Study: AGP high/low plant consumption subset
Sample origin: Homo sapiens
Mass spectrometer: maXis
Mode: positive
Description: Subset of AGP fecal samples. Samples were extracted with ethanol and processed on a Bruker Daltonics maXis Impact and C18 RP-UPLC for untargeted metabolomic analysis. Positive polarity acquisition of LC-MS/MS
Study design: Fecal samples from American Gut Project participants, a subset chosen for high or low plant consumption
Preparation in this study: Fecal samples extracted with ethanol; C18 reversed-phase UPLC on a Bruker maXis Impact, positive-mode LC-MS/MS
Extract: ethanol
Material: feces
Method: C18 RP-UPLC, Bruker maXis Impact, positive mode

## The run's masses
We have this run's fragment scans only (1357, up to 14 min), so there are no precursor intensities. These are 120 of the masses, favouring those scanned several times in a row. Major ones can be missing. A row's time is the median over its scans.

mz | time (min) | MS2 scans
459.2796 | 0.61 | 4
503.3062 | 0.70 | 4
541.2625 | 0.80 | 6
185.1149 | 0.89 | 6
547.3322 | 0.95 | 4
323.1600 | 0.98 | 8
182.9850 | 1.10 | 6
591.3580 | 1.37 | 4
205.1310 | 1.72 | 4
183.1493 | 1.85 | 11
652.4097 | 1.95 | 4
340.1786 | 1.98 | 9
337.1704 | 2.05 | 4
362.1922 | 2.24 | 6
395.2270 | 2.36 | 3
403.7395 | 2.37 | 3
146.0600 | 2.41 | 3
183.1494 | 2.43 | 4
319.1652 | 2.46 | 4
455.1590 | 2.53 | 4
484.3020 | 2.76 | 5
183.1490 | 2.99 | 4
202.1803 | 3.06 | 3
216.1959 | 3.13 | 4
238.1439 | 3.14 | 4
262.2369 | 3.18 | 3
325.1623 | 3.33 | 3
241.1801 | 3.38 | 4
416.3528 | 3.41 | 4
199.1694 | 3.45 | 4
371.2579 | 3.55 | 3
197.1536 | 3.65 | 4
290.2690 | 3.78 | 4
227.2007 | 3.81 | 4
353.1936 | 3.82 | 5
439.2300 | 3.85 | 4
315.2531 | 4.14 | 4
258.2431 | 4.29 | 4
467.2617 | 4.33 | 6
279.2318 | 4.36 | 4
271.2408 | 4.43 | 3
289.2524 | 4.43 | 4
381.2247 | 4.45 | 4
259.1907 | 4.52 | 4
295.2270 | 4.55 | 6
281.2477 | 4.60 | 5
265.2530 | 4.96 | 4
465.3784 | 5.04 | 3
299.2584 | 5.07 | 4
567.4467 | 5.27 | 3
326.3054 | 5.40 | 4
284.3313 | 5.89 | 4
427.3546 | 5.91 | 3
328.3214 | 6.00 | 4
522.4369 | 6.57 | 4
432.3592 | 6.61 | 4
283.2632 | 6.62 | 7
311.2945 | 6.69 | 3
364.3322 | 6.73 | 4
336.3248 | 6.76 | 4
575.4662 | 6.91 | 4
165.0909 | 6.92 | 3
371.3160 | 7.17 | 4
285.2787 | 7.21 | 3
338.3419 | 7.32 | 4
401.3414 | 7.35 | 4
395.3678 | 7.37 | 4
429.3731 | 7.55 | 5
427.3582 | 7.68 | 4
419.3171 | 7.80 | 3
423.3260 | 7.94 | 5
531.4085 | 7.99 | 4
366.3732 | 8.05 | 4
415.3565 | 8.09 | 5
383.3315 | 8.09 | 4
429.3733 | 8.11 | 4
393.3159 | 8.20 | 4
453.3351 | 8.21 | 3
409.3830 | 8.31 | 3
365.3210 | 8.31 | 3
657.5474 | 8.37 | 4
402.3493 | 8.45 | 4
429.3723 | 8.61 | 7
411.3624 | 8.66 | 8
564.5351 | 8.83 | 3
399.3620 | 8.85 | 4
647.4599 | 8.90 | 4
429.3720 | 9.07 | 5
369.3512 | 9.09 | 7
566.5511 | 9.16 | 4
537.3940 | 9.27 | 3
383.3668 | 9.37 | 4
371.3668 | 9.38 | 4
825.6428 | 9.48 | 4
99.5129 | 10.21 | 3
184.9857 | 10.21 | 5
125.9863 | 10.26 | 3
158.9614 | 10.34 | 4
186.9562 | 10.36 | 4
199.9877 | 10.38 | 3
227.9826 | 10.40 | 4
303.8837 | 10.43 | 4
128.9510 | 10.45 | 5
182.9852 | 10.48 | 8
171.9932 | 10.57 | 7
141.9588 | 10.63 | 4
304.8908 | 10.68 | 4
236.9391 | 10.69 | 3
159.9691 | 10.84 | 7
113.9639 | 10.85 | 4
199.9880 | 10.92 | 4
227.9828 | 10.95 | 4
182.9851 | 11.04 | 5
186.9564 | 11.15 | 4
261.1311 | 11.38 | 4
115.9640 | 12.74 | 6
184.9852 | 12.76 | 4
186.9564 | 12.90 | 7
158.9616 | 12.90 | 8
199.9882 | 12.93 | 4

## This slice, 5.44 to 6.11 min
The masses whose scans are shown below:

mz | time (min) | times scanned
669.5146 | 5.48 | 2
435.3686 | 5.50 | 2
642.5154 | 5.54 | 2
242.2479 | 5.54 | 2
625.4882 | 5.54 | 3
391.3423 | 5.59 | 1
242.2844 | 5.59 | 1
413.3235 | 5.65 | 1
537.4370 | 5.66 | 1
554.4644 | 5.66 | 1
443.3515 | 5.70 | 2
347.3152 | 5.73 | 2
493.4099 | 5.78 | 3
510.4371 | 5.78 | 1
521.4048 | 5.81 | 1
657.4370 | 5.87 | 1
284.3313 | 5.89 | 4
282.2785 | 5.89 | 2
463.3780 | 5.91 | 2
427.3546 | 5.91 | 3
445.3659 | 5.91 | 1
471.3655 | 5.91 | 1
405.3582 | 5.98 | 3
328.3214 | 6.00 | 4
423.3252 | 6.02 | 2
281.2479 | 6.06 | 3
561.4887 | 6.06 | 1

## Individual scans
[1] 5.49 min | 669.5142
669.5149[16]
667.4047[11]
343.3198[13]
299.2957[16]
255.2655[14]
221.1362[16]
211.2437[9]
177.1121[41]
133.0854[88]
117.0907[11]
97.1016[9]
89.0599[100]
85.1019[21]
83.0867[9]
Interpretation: [M+H]+ of C35H72O11; a weak lead is CCCCCCCCCCCCCCCOCCOCCOCCOCCOCCOCCOCCOCCOCCOCCO or something close to it. (p = 0.51). Class: Organooxygen compounds.
Ranked candidates for C35H72O11 [M+H]+:
CCCCCCCCCCCCCCCOCCOCCOCCOCCOCCOCCOCCOCCOCCOCCO (38%)
not listed (62%)
Peak assignments:
m/z 85.1019 C6H13+
m/z 89.0599 C4H9O2+
m/z 97.1016 C7H13+
m/z 117.0907 C6H13O2+
m/z 133.0854 C6H13O3+
m/z 177.1121 C8H17O4+
m/z 299.2957 C19H39O2+
m/z 343.3198 C21H43O3+
m/z 669.5149 C35H73O11+ precursor

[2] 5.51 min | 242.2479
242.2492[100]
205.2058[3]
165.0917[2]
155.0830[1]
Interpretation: The ion is C15H32NO+. This scan alone may not settle the call.

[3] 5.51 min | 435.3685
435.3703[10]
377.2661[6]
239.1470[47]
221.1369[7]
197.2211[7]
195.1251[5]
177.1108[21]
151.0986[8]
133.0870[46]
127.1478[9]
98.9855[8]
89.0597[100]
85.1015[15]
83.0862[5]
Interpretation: Tentative composition C24H51O6+. The call may need more than this one scan. (p = 0.69).
Ranked candidates for C24H50O6 [M+H]+:
CCCCCCCCCCCCCCOCCOCCOCCOCCOCCO (30%)
not listed (70%)
Peak assignments:
m/z 83.0862 C6H11+
m/z 85.1015 C6H13+
m/z 127.1478 C9H19+
m/z 435.3703 C24H51O6+ precursor

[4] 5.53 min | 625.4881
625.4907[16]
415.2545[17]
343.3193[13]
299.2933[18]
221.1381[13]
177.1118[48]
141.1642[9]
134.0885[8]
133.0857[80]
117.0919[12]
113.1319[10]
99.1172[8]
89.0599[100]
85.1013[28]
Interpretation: [M+H]+ of C33H68O10; a weak lead is CCCCCCCCCCCCCCCOCCOCCOCCOCCOCCOCCOCCOCCOCCO or something close to it. (p = 0.51). Class: Organooxygen compounds.
Ranked candidates for C33H68O10 [M+H]+:
CCCCCCCCCCCCCCCOCCOCCOCCOCCOCCOCCOCCOCCOCCO (37%)
not listed (63%)
Peak assignments:
m/z 85.1013 C6H13+
m/z 89.0599 C4H9O2+
m/z 99.1172 C7H15+
m/z 113.1319 C8H17+
m/z 117.0919 C6H13O2+
m/z 133.0857 C6H13O3+
m/z 141.1642 C10H21+
m/z 177.1118 C8H17O4+
m/z 221.1381 C10H21O5+
m/z 299.2933 C19H39O2+
m/z 343.3193 C21H43O3+
m/z 415.2545 C18H39O10+
m/z 625.4907 C33H69O10+ precursor

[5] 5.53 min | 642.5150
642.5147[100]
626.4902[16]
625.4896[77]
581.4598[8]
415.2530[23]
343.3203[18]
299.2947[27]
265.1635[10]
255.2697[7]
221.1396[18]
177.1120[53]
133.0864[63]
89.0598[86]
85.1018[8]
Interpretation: Comes out with scan 4, and together they fit one molecule, C33H68O10, as [M+H]+ there and [M+NH4]+ here. The ion is then C33H72NO10+.
Peak assignments:
m/z 85.1018 C6H13+
m/z 89.0598 C4H9O2+
m/z 133.0864 C6H13O3+
m/z 177.1120 C8H17O4+
m/z 221.1396 C10H21O5+
m/z 255.2697 C17H35O+
m/z 265.1635 C12H25O6+
m/z 299.2947 C19H39O2+
m/z 343.3203 C21H43O3+
m/z 415.2530 C18H39O10+
m/z 625.4896 C33H69O10+ (loss of NH3)
m/z 642.5147 C33H72NO10+ precursor

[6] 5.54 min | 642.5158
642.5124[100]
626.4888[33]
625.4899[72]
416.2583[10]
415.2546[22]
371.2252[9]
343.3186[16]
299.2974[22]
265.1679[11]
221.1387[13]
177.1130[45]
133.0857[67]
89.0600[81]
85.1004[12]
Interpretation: Comes out with scan 4, and the two masses fit one molecule, C33H68O10, as [M+H]+ there and [M+NH4]+ here. So this ion is probably C33H72NO10+.
Ranked candidates for C33H68O10 [M+NH4]+:
CCCCCCCCCCCCCCCOCCOCCOCCOCCOCCOCCOCCOCCOCCO (51%)
not listed (49%)
Peak assignments:
m/z 85.1004 C6H13+
m/z 89.0600 C4H9O2+
m/z 133.0857 C6H13O3+
m/z 177.1130 C8H17O4+
m/z 221.1387 C10H21O5+
m/z 265.1679 C15H23NO3+•
m/z 415.2546 C18H39O10+
m/z 625.4899 C33H69O10+ (loss of NH3)
m/z 642.5124 C33H72NO10+ precursor

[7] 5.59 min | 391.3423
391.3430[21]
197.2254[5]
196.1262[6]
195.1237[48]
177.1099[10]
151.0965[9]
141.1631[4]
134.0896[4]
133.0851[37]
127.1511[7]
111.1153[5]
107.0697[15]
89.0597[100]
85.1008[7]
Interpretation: Low-mass fragments fit 107.0697 C4H11O3+, 89.0597 C4H9O2+, 85.1008 C6H13+. Commonly read as 89.0597 (polyethylene glycol unit), though other structures fit. No formula scored well. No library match.

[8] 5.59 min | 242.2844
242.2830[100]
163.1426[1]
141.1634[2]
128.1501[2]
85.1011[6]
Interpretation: The ion is C16H36N+. (p = 1.00). Class: Organonitrogen compounds.
Peak assignments:
m/z 85.1011 C6H13+
m/z 141.1634 C10H21+
m/z 242.2830 C16H36N+ precursor

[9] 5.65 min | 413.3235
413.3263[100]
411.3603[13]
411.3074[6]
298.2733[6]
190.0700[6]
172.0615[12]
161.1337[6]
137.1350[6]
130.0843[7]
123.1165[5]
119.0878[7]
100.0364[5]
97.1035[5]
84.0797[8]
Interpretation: Low-mass fragments fit 123.1165 C9H15+. No formula scored well. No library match.

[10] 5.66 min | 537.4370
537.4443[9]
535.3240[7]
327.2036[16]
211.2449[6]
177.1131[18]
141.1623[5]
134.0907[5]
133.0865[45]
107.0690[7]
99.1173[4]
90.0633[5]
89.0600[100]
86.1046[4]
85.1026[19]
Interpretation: C29H61O8+; most likely C29H60O8 as [M+H]+. No structure assigned. (p = 0.97). Class: Organooxygen compounds.
Ranked candidates for C29H60O8 [M+H]+:
CCCCCCCCCCCCCCCOCCOCCOCCOCCOCCOCCOCCO (37%)
CC(C)CCCC(C)CCCC(C)CCOCCOCCOCCOCCOCCOCCOCCO (3%)
not listed (60%)

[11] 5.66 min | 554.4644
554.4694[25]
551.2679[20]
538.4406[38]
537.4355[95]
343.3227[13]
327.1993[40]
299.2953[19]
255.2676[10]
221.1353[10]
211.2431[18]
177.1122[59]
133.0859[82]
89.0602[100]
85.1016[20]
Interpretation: Appears at about the same time as scan 10, and the two masses fit one molecule, C29H60O8, as [M+H]+ there and [M+NH4]+ here. [M+NH4]+ of C29H60O8; a weak lead is CCCCCCCCCCCCCCCOCCOCCOCCOCCOCCOCCOCCO or something close to it. (p = 0.63). Class: Organooxygen compounds.
Peak assignments:
m/z 85.1016 C6H13+
m/z 211.2431 C15H31+
m/z 255.2676 C17H35O+
m/z 299.2953 C19H39O2+
m/z 537.4355 C29H61O8+ (loss of NH3)
m/z 554.4694 C29H64NO8+ precursor

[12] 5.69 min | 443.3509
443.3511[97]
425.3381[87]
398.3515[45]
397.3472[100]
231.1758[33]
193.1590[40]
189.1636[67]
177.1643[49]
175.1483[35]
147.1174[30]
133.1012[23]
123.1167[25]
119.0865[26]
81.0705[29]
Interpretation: C29H47O3+; most likely C29H46O3 as [M+H]+. No structure assigned. (p = 0.82).
Peak assignments:
m/z 81.0705 C6H9+
m/z 119.0865 C9H11+
m/z 123.1167 C9H15+
m/z 133.1012 C10H13+
m/z 147.1174 C11H15+
m/z 175.1483 C13H19+
m/z 177.1643 C13H21+
m/z 189.1636 C14H21+
m/z 193.1590 C13H21O+
m/z 397.3472 C28H45O+ (loss of CH2O2)
m/z 443.3511 C29H47O3+ precursor

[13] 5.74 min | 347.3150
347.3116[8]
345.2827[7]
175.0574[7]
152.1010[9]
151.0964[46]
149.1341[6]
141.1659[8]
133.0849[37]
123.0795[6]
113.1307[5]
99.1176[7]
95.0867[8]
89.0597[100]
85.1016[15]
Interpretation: Low-mass fragments fit 99.1176 C7H15+, 89.0597 C4H9O2+, 85.1016 C6H13+. Commonly read as 89.0597 (polyethylene glycol unit), though other structures fit. No formula scored well. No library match.

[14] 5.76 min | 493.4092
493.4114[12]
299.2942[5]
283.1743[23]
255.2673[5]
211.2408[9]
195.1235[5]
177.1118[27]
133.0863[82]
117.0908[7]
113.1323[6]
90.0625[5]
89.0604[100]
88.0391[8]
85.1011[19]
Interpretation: [M+H]+ of C27H56O7; a weak lead is CCCCCCCCCCCCCCCOCCOCCOCCOCCOCCOCCO or something close to it. (p = 0.53). Class: Organooxygen compounds.
Peak assignments:
m/z 85.1011 C6H13+
m/z 113.1323 C8H17+
m/z 117.0908 C6H13O2+
m/z 195.1235 C8H19O5+
m/z 255.2673 C17H35O+
m/z 283.1743 C12H27O7+
m/z 299.2942 C19H39O2+
m/z 493.4114 C27H57O7+ precursor

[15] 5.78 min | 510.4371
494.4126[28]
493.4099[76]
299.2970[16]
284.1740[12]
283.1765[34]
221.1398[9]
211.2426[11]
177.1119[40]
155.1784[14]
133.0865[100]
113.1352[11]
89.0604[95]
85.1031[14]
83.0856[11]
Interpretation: Comes out with scan 14, and together they fit one molecule, C27H56O7, as [M+H]+ there and [M+NH4]+ here. So this ion is probably C27H60NO7+.
Ranked candidates for C27H56O7 [M+NH4]+:
CCCCCCCCCCCCCCCOCCOCCOCCOCCOCCOCCO (50%)
not listed (50%)
Peak assignments:
m/z 83.0856 C6H11+
m/z 211.2426 C15H31+
m/z 283.1765 C12H27O7+
m/z 493.4099 C27H57O7+ (loss of NH3)

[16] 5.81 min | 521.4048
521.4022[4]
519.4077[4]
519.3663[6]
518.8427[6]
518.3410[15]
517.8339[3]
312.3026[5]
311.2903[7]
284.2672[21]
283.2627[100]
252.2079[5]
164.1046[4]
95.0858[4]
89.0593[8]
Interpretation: [M+H]+ of C28H56O8; a weak lead is CCCCCCCCCCCCCCCC(=O)OCCOCCOCCOCCOCCOCCO or something close to it. (p = 0.62). Class: Fatty Acyls.
Peak assignments:
m/z 95.0858 C7H11+
m/z 283.2627 C18H35O2+
m/z 521.4022 C28H57O8+ precursor

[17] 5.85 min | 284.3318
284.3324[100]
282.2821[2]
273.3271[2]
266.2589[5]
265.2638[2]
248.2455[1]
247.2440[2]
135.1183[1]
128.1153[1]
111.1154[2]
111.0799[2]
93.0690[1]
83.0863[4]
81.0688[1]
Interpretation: The ion is C19H42N+. This scan alone may not settle the call.

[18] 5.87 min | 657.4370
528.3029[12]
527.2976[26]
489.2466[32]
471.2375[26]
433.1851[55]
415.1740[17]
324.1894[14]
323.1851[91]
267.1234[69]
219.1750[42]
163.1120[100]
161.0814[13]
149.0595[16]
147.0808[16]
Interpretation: Tentatively CC(C)(C)c1cc(CCC(=O)OCC(CO)(CO)COC(=O)CCc2cc(C(C)(C)C)c(O)c(C(C)(C)C)c2)cc(C(C)(C)C)c1O (C39H60O8, [M+H]+). (p = 0.62). Class: Benzene and substituted derivatives.
Ranked candidates for C39H60O8 [M+H]+:
CC(C)(C)c1cc(CCC(=O)OCC(CO)(CO)COC(=O)CCc2cc(C(C)(C)C)c(O)c(C(C)(C)C)c2)cc(C(C)(C)C)c1O (62%)
CC(C)(C)c1cc(CCC(=O)OCC(C)(COC(=O)CCc2cc(C(C)(C)C)c(O)c(C(C)(C)C)c2)C(O)O)cc(C(C)(C)C)c1O (7%)
not listed (31%)
Peak assignments:
m/z 147.0808 C10H11O+
m/z 149.0595 C9H9O2+
m/z 161.0814 C7H13O4+
m/z 163.1120 C11H15O+
m/z 219.1750 C15H23O+
m/z 267.1234 C14H19O5+
m/z 323.1851 C18H27O5+
m/z 415.1740 C23H27O7+
m/z 433.1851 C23H29O8+
m/z 471.2375 C27H35O7+
m/z 489.2466 C27H37O8+

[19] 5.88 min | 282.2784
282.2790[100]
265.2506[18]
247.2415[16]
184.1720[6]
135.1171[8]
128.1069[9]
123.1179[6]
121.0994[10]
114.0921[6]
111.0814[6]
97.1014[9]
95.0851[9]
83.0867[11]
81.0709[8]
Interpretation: The ion is C18H36NO+. (p = 1.00).
Peak assignments:
m/z 81.0709 C6H9+
m/z 95.0851 C7H11+
m/z 97.1014 C7H13+
m/z 111.0814 C7H11O+
m/z 114.0921 C6H12NO+
m/z 123.1179 C9H15+
m/z 128.1069 C7H14NO+
m/z 135.1171 C10H15+
m/z 247.2415 C18H31+ (loss of H2O + NH3)
m/z 282.2790 C18H36NO+ precursor

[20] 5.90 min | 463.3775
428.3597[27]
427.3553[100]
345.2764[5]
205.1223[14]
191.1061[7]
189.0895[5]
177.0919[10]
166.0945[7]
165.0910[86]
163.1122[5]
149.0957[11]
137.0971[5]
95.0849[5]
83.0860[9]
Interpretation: The ion is C29H51O4+.

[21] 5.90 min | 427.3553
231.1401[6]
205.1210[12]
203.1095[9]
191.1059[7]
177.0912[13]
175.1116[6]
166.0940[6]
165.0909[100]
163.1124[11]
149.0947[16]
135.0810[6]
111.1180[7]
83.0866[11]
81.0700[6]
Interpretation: The ion is C29H47O2+. (p = 0.94). Class: Prenol lipids.
Ranked candidates for C29H46O2 [M+H]+:
CC(C)=CCCC(C)=CCCC(C)CCCC1(C)CCc2c(C)c(O)c(C)c(C)c2O1 (28%)
not listed (72%)
Peak assignments:
m/z 81.0700 C6H9+
m/z 135.0810 C9H11O+
m/z 163.1124 C11H15O+
m/z 165.0909 C10H13O2+
m/z 175.1116 C12H15O+
m/z 177.0912 C11H13O2+
m/z 191.1059 C12H15O2+

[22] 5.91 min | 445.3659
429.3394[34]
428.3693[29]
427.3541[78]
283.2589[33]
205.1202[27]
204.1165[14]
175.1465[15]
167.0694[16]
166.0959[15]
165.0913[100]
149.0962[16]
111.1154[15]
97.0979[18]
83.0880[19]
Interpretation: Low-mass fragments fit 149.0962 C10H13O+. No formula scored well. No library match.

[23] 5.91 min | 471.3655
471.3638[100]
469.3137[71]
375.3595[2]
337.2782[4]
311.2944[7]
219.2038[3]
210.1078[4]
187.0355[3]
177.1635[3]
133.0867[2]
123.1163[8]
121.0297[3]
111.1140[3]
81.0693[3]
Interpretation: Tentative composition C25H52NaO6+. Another ion of the same compound would help confirm this.

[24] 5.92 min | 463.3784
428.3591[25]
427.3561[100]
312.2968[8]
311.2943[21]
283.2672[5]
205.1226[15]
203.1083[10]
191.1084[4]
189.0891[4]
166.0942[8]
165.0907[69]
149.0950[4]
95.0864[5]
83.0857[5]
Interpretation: C29H51O4+; most likely C29H50O4 as [M+H]+. No structure assigned. (p = 0.96). Class: Prenol lipids.
Ranked candidates for C29H50O4 [M+H]+:
Cc1c(C)c2c(c(C)c1O)CCC(C)(CCCC(C)CCCC(C)(O)CCCC(C)(C)O)O2 (11%)
Cc1c(C)c2c(c(C)c1O)CC(OO)C(C)(CCCC(C)CCCC(C)CCCC(C)C)O2 (3%)
not listed (86%)
Peak assignments:
m/z 83.0857 C6H11+
m/z 95.0864 C7H11+
m/z 165.0907 C10H13O2+
m/z 205.1226 C13H17O2+
m/z 311.2943 C20H39O2+
m/z 427.3561 C29H47O2+ (loss of 2 H2O)

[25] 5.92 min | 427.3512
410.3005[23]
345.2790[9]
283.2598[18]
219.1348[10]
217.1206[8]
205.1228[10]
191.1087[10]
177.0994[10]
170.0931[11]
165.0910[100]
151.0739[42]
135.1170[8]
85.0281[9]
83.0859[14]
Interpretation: Low-mass fragments fit 135.1170 C10H15+, 85.0281 C4H5O2+, 83.0859 C6H11+. No formula scored well. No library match.

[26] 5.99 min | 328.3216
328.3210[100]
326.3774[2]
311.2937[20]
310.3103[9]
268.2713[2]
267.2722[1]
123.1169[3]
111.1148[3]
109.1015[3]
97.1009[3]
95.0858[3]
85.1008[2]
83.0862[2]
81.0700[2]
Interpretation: [M+H]+ of C20H41NO2; probably NAE 18:0, CCCCCCCCCCCCCCCCCC(=O)NCCO or a near isomer. (p = 0.80). Class: Organonitrogen compounds.
Peak assignments:
m/z 81.0700 C6H9+
m/z 83.0862 C6H11+
m/z 85.1008 C6H13+
m/z 95.0858 C7H11+
m/z 97.1009 C7H13+
m/z 109.1015 C8H13+
m/z 123.1169 C9H15+
m/z 310.3103 C20H40NO+ (loss of H2O)
m/z 311.2937 C20H39O2+ (loss of NH3)
m/z 328.3210 C20H42NO2+ precursor

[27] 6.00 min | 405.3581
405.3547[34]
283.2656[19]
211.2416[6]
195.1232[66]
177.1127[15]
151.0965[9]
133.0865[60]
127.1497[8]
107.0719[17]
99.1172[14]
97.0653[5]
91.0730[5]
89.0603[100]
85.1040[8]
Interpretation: [M+H]+ of C23H48O5; a weak lead is 2-[2-[2-(2-pentadecoxyethoxy)ethoxy]ethoxy]ethanol, CCCCCCCCCCCCCCCOCCOCCOCCOCCO or something close to it. (p = 0.66). Class: Organooxygen compounds.
Peak assignments:
m/z 97.0653 C6H9O+
m/z 99.1172 C7H15+
m/z 151.0965 C6H15O4+
m/z 195.1232 C8H19O5+
m/z 211.2416 C15H31+
m/z 405.3547 C23H49O5+ precursor

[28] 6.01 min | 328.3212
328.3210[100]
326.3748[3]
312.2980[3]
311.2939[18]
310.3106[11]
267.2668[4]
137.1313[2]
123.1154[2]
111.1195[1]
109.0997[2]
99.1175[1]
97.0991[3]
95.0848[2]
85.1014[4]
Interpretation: The ion is C20H42NO2+. This scan alone may not settle the call. (p = 0.97).
Peak assignments:
m/z 85.1014 C6H13+
m/z 95.0848 C7H11+
m/z 99.1175 C7H15+
m/z 310.3106 C20H40NO+ (loss of H2O)
m/z 311.2939 C20H39O2+ (loss of NH3)
m/z 328.3210 C20H42NO2+ precursor

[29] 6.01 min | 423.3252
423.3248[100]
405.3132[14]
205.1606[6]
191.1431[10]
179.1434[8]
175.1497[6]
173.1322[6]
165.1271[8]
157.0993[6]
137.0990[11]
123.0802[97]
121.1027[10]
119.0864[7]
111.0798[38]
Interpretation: C29H43O2+; most likely C29H42O2 as [M+H]+. No structure assigned. (p = 0.73).
Ranked candidates for C29H42O2 [M+H]+:
C=C(C)C1CCC2(C=O)CCC3(C)C(CCC4C5(C)CCC(=O)C(C)=C5CCC43C)C12 (46%)
not listed (54%)
Peak assignments:
m/z 111.0798 C7H11O+
m/z 119.0864 C9H11+
m/z 123.0802 C8H11O+
m/z 165.1271 C11H17O+
m/z 173.1322 C13H17+
m/z 179.1434 C12H19O+
m/z 191.1431 C13H19O+
m/z 423.3248 C29H43O2+ precursor

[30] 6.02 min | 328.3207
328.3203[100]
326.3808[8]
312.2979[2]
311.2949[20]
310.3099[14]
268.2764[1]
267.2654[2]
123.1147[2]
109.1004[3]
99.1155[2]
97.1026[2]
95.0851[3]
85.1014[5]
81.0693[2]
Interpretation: [M+H]+ of C20H41NO2; probably NAE 18:0, CCCCCCCCCCCCCCCCCC(=O)NCCO or a near isomer. (p = 0.79). Class: Organonitrogen compounds.
Peak assignments:
m/z 81.0693 C6H9+
m/z 85.1014 C6H13+
m/z 95.0851 C7H11+
m/z 109.1004 C8H13+
m/z 310.3099 C20H40NO+ (loss of H2O)
m/z 311.2949 C20H39O2+ (loss of NH3)
m/z 328.3203 C20H42NO2+ precursor

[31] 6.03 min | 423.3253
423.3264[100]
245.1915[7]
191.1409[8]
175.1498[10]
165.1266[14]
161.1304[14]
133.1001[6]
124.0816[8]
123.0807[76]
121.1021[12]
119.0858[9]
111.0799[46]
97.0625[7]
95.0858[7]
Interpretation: Low-mass fragments fit 123.0807 C8H11O+, 119.0858 C9H11+, 95.0858 C7H11+. No formula scored well. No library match.

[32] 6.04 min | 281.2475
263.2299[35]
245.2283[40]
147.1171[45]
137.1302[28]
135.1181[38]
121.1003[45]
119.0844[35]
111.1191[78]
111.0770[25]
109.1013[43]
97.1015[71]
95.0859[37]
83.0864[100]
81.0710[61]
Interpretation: The ion is C18H33O2+. This scan alone may not settle the call.

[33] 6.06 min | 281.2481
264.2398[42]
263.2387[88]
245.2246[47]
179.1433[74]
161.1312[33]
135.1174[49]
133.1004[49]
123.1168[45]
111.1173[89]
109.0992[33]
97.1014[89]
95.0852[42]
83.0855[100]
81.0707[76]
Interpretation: The ion is C18H33O2+. (p = 1.00). Class: Fatty Acyls.
Peak assignments:
m/z 81.0707 C6H9+
m/z 83.0855 C6H11+
m/z 95.0852 C7H11+
m/z 97.1014 C7H13+
m/z 111.1173 C8H15+
m/z 123.1168 C9H15+
m/z 133.1004 C10H13+
m/z 135.1174 C10H15+
m/z 179.1433 C12H19O+

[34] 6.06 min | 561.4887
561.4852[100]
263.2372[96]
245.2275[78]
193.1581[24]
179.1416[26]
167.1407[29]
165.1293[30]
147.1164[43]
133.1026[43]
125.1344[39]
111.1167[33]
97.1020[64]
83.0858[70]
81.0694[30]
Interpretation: The ion is C36H65O4+. (p = 1.00). Class: Fatty Acyls.
Peak assignments:
m/z 81.0694 C6H9+
m/z 83.0858 C6H11+
m/z 97.1020 C7H13+
m/z 111.1167 C8H15+
m/z 147.1164 C11H15+
m/z 193.1581 C13H21O+
m/z 245.2275 C18H29+
m/z 263.2372 C18H31O+
m/z 561.4852 C36H65O4+ precursor

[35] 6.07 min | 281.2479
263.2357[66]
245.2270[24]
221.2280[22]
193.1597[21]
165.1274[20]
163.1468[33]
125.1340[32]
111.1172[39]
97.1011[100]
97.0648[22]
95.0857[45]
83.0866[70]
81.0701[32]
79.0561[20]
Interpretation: The ion is C18H33O2+. This scan alone may not settle the call. (p = 0.98).
Peak assignments:
m/z 81.0701 C6H9+
m/z 83.0866 C6H11+
m/z 95.0857 C7H11+
m/z 97.0648 C6H9O+
m/z 97.1011 C7H13+
m/z 111.1172 C8H15+
m/z 165.1274 C11H17O+
m/z 193.1597 C13H21O+ (loss of C5H12O)
m/z 245.2270 C18H29+ (loss of 2 H2O)

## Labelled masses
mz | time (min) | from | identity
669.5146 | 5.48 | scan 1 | tentatively CCCCCCCCCCCCCCCOCCOCCOCCOCCOCCOCCOCCOCCOCCOCCO or an isomer, C35H72O11 [M+H]+, usually a lab contaminant
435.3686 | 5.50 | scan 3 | tentatively C24H51O6+, in a PEG-type series, so probably a contaminant
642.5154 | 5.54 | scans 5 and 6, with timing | probably [M+NH4]+ of the molecule that gives 625.4882 (tentatively CCCCCCCCCCCCCCCOCCOCCOCCOCCOCCOCCOCCOCCOCCO or an isomer), usually a lab contaminant
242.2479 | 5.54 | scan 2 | probably C15H32NO+
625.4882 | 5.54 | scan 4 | tentatively CCCCCCCCCCCCCCCOCCOCCOCCOCCOCCOCCOCCOCCOCCO or an isomer, C33H68O10 [M+H]+, usually a lab contaminant
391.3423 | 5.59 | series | likely a PEG-type polymer or detergent, in a series 44.026 Da apart in neutral mass
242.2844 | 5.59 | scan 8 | C16H36N+
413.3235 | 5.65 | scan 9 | unknown
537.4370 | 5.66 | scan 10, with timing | probably [M+H]+ of the molecule that gives 554.4644 (tentatively CCCCCCCCCCCCCCCOCCOCCOCCOCCOCCOCCOCCO or an isomer), usually a lab contaminant
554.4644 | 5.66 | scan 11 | tentatively CCCCCCCCCCCCCCCOCCOCCOCCOCCOCCOCCOCCO or an isomer, C29H60O8 [M+NH4]+, usually a lab contaminant
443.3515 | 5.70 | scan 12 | probably C29H46O3 [M+H]+
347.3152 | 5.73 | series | likely a PEG-type polymer or detergent, in a series 44.026 Da apart in neutral mass
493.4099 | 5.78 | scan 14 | tentatively CCCCCCCCCCCCCCCOCCOCCOCCOCCOCCOCCO or an isomer, C27H56O7 [M+H]+, usually a lab contaminant
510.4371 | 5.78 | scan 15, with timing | probably [M+NH4]+ of the molecule that gives 493.4099 (tentatively CCCCCCCCCCCCCCCOCCOCCOCCOCCOCCOCCO or an isomer), usually a lab contaminant
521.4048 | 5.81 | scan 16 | tentatively CCCCCCCCCCCCCCCC(=O)OCCOCCOCCOCCOCCOCCO or an isomer, C28H56O8 [M+H]+, usually a lab contaminant
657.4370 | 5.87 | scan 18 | tentatively CC(C)(C)c1cc(CCC(=O)OCC(CO)(CO)COC(=O)CCc2cc(C(C)(C)C)c(O)c(C(C)(C)C)c2)cc(C(C)(C)C)c1O, C39H60O8 [M+H]+, usually a lab contaminant
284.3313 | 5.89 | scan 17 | probably C19H42N+
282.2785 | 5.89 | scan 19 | C18H36NO+
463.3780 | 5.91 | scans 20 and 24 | probably C29H50O4 [M+H]+
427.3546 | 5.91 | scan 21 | C29H47O2+
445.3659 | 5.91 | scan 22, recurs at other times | unknown (perhaps background, or a peak's tail)
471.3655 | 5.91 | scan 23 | tentatively C25H52NaO6+
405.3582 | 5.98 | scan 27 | tentatively 2-[2-[2-(2-pentadecoxyethoxy)ethoxy]ethoxy]ethanol or an isomer, C23H48O5 [M+H]+, usually a lab contaminant
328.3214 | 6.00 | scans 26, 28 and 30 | likely NAE 18:0 or an isomer, C20H41NO2 [M+H]+
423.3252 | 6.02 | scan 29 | probably C29H42O2 [M+H]+
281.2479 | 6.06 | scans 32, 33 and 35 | probably C18H33O2+
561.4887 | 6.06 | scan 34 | C36H65O4+

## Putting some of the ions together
- At 5.54 min, 2 masses probably come from one molecule, tentatively CCCCCCCCCCCCCCCOCCOCCOCCOCCOCCOCCOCCOCCOCCO or an isomer (C33H68O10), usually a lab contaminant: 625.4882 [M+H]+ and 642.5154 [M+NH4]+.
- At 5.66 min, 2 masses probably come from one molecule, tentatively CCCCCCCCCCCCCCCOCCOCCOCCOCCOCCOCCOCCO or an isomer (C29H60O8), usually a lab contaminant: 554.4644 [M+NH4]+ and 537.4370 [M+H]+.
- At 5.78 min, 2 masses probably come from one molecule, tentatively CCCCCCCCCCCCCCCOCCOCCOCCOCCOCCOCCO or an isomer (C27H56O7), usually a lab contaminant: 493.4099 [M+H]+ and 510.4371 [M+NH4]+.